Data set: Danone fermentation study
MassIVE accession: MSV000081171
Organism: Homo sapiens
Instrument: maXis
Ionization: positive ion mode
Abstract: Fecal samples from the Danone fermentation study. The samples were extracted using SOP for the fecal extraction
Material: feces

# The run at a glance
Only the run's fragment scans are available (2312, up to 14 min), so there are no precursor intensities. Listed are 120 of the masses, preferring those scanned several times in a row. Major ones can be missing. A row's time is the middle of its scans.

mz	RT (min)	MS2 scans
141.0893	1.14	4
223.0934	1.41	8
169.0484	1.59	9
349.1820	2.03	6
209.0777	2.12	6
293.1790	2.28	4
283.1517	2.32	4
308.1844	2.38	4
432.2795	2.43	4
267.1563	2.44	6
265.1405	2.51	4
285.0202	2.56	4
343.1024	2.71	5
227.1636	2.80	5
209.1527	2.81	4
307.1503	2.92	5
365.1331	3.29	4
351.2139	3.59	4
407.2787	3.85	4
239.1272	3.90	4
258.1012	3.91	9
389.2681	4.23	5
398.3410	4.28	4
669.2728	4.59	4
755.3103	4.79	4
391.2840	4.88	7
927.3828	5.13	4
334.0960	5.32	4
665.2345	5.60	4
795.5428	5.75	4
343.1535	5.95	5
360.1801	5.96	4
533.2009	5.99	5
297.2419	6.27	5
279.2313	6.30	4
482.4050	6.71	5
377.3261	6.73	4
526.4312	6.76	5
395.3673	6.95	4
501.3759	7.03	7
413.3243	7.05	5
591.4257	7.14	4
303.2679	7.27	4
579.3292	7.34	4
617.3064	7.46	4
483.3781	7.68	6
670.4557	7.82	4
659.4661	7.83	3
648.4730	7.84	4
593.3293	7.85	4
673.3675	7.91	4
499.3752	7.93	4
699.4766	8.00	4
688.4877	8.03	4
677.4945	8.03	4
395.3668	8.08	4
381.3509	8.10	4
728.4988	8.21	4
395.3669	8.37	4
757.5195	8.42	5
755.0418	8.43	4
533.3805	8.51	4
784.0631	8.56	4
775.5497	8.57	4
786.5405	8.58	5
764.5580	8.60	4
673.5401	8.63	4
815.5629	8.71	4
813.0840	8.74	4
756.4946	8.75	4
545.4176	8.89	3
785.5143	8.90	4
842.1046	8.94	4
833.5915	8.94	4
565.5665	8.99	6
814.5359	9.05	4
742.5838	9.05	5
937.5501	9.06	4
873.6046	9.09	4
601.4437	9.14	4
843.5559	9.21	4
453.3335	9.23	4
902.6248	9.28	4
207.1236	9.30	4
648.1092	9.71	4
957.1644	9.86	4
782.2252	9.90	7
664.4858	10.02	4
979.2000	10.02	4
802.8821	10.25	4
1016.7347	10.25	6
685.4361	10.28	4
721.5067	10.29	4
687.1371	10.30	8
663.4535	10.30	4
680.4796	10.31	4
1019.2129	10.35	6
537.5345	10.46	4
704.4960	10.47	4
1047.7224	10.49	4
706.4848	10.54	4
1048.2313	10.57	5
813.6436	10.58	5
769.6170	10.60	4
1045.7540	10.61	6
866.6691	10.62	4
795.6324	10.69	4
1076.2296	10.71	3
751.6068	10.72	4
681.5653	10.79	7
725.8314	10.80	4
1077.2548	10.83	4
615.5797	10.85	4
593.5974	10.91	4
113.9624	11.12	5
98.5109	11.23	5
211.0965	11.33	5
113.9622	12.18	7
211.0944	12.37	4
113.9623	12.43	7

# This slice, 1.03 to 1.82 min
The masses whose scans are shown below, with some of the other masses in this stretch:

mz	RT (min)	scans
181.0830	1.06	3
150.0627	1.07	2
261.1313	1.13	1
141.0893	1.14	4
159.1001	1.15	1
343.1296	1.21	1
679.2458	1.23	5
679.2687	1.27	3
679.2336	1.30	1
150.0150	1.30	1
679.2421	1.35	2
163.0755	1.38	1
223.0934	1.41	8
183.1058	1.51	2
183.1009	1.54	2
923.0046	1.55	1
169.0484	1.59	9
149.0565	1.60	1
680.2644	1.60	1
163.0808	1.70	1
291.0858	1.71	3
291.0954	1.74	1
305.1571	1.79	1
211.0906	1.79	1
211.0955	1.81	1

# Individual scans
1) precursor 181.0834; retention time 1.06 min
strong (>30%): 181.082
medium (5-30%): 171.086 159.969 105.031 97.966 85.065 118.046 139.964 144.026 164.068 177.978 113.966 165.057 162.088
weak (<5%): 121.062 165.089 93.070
Reads as inorganic or metal-containing ion. A better scan would help confirm this.

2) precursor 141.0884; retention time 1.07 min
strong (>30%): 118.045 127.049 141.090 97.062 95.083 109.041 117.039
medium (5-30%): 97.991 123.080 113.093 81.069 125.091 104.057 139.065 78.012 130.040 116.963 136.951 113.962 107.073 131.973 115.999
Precursor loses CO to 113.093, CH2O2 to 95.083. Small ions: 81.069 C6H9+.

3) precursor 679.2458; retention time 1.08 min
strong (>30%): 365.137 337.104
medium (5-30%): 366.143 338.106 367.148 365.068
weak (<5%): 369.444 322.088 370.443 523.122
Tentative composition C35H35N8O5S+. A better scan would help confirm this.
Possible structures for C35H34N8O5S [M+H]+ (probability): 0.19 [C-]#[N+]C(=Cc1cc2c(s1)-c1ccc(N(C)CCOC(=O)NCc3ccc(COc4nc(N)nc5nc[nH]c45)cc3)cc1C2(C)C)C(=O)OC | 0.11 COC(=O)C(C#N)=Cc1cc2c(s1)-c1ccc(N(C)CCOC(=O)NCc3ccc(COc4nc(N)nc5nc[nH]c45)cc3)cc1C2(C)C | 0.70 other

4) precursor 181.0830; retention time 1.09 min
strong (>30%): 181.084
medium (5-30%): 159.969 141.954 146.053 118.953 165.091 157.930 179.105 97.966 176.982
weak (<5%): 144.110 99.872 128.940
Reads as inorganic or metal-containing ion. A better scan would help confirm this.

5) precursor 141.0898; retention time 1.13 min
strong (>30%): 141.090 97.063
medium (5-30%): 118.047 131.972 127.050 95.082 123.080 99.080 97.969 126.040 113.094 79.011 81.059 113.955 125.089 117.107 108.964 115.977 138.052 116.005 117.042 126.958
Precursor loses H2O to 123.080, CO to 113.094, C2H2O to 99.080.

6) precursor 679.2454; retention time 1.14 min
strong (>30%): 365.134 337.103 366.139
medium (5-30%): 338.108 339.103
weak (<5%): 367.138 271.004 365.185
Tentative composition C35H35N8O5S+. A better scan would help confirm this.
Possible structures for C35H34N8O5S [M+H]+ (probability): 0.09 [C-]#[N+]C(=Cc1cc2c(s1)-c1ccc(N(C)CCOC(=O)NCc3ccc(COc4nc(N)nc5nc[nH]c45)cc3)cc1C2(C)C)C(=O)OC | 0.04 COC(=O)C(C#N)=Cc1cc2c(s1)-c1ccc(N(C)CCOC(=O)NCc3ccc(COc4nc(N)nc5nc[nH]c45)cc3)cc1C2(C)C | 0.87 other
Annotated peaks: 339.103 = C20H19O3S+

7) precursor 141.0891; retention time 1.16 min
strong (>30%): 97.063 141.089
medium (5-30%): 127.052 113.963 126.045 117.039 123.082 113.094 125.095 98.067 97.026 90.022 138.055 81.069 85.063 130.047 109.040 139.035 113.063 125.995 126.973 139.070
Precursor loses CO to 113.094. Small ions: 81.069 C6H9+.

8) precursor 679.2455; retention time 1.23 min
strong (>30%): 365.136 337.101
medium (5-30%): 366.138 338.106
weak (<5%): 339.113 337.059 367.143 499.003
Tentative composition C35H35N8O5S+. A better scan would help confirm this.
Possible structures for C35H34N8O5S [M+H]+ (probability): 0.09 [C-]#[N+]C(=Cc1cc2c(s1)-c1ccc(N(C)CCOC(=O)NCc3ccc(COc4nc(N)nc5nc[nH]c45)cc3)cc1C2(C)C)C(=O)OC | 0.04 COC(=O)C(C#N)=Cc1cc2c(s1)-c1ccc(N(C)CCOC(=O)NCc3ccc(COc4nc(N)nc5nc[nH]c45)cc3)cc1C2(C)C | 0.87 other

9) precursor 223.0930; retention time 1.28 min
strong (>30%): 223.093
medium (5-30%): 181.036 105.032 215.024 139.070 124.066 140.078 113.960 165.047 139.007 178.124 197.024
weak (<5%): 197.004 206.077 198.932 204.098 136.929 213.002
Tentative composition C10H16NaO4+. A better scan would help confirm this.

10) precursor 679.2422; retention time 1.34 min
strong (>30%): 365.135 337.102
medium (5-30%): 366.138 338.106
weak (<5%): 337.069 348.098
C35H35N8O5S+; most likely C35H34N8O5S as [M+H]+. No structure assigned. A better scan would help confirm this.
Possible structures for C35H34N8O5S [M+H]+ (probability): 0.22 [C-]#[N+]C(=Cc1cc2c(s1)-c1ccc(N(C)CCOC(=O)NCc3ccc(COc4nc(N)nc5nc[nH]c45)cc3)cc1C2(C)C)C(=O)OC | 0.08 COC(=O)C(C#N)=Cc1cc2c(s1)-c1ccc(N(C)CCOC(=O)NCc3ccc(COc4nc(N)nc5nc[nH]c45)cc3)cc1C2(C)C | 0.70 other

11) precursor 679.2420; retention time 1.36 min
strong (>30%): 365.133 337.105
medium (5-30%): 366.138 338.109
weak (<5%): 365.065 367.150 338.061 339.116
C35H35N8O5S+; most likely C35H34N8O5S as [M+H]+. No structure assigned. A better scan would help confirm this.
Possible structures for C35H34N8O5S [M+H]+ (probability): 0.22 [C-]#[N+]C(=Cc1cc2c(s1)-c1ccc(N(C)CCOC(=O)NCc3ccc(COc4nc(N)nc5nc[nH]c45)cc3)cc1C2(C)C)C(=O)OC | 0.08 COC(=O)C(C#N)=Cc1cc2c(s1)-c1ccc(N(C)CCOC(=O)NCc3ccc(COc4nc(N)nc5nc[nH]c45)cc3)cc1C2(C)C | 0.70 other

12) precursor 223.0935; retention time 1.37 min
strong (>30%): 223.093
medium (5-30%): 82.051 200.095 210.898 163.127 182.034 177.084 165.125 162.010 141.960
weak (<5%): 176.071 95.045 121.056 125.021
Tentative composition C10H16NaO4+. A better scan would help confirm this.

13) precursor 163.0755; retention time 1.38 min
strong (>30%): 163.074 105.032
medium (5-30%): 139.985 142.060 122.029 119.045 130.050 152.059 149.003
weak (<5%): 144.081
Tentative composition C10H11O2+.

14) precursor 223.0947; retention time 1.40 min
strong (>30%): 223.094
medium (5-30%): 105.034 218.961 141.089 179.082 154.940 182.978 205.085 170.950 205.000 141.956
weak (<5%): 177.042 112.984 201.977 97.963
Tentative composition C10H16NaO4+. A better scan would help confirm this.

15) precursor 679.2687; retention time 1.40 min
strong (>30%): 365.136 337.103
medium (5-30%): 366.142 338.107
Formula candidates: C32H43N2O14+ 0.10.

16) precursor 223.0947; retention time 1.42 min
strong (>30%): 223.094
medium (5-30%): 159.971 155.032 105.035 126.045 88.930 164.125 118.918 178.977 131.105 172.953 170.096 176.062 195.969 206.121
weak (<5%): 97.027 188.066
Tentative composition C10H16NaO4+. A better scan would help confirm this.

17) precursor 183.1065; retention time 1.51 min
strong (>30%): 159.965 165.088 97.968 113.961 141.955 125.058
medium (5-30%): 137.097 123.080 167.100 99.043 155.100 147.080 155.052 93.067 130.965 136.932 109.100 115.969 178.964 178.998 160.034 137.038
Reads as inorganic or metal-containing ion. A better scan would help confirm this.

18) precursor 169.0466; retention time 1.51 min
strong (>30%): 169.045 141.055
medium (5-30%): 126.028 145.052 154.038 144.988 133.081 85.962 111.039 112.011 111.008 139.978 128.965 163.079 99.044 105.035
Tentative composition C6H10NaO4+. A better scan would help confirm this.

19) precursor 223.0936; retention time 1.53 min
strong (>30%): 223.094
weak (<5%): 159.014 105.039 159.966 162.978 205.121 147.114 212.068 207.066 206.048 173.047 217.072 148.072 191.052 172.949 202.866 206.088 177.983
Tentative composition C10H16NaO4+. A better scan would help confirm this.

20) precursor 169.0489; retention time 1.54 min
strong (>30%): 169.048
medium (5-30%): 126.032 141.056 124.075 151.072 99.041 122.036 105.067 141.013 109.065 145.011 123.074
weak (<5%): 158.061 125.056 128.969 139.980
The ion is C8H9O4+. A better scan would help confirm this.

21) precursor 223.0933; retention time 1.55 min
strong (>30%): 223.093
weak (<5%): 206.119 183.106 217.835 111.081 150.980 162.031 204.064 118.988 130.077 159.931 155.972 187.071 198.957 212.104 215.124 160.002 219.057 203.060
Tentative composition C10H16NaO4+. A better scan would help confirm this.

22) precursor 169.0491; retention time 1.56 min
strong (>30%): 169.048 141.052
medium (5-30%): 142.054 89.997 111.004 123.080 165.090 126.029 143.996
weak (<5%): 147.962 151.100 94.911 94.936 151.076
The ion is C8H9O4+. A better scan would help confirm this.

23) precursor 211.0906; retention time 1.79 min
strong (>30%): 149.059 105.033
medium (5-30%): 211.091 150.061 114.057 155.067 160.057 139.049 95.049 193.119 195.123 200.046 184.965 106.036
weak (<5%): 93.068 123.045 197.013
Small ions: 95.049 C6H7O+.

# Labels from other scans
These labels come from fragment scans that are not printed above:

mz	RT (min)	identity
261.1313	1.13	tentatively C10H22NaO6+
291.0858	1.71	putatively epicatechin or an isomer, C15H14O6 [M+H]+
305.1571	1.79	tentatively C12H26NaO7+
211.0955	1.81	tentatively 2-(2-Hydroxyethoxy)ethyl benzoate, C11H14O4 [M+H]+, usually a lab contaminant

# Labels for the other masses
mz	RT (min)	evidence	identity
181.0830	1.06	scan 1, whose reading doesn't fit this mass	unknown
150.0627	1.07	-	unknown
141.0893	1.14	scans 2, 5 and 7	unknown
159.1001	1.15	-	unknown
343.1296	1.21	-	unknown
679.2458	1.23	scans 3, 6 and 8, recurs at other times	tentatively C35H35N8O5S+ (perhaps background, or a peak's tail)
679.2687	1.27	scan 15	unknown
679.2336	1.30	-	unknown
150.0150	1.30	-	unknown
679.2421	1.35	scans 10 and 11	probably C35H34N8O5S [M+H]+
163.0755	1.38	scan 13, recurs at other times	tentatively C10H11O2+ (perhaps background, or a peak's tail)
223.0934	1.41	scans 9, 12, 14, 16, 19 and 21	tentatively C10H16NaO4+
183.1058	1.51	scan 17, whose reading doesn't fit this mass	unknown
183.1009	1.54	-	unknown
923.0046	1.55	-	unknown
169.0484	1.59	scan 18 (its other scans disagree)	tentatively C6H10NaO4+
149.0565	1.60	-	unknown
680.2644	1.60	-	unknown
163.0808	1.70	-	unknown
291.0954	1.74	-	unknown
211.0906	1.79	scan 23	unknown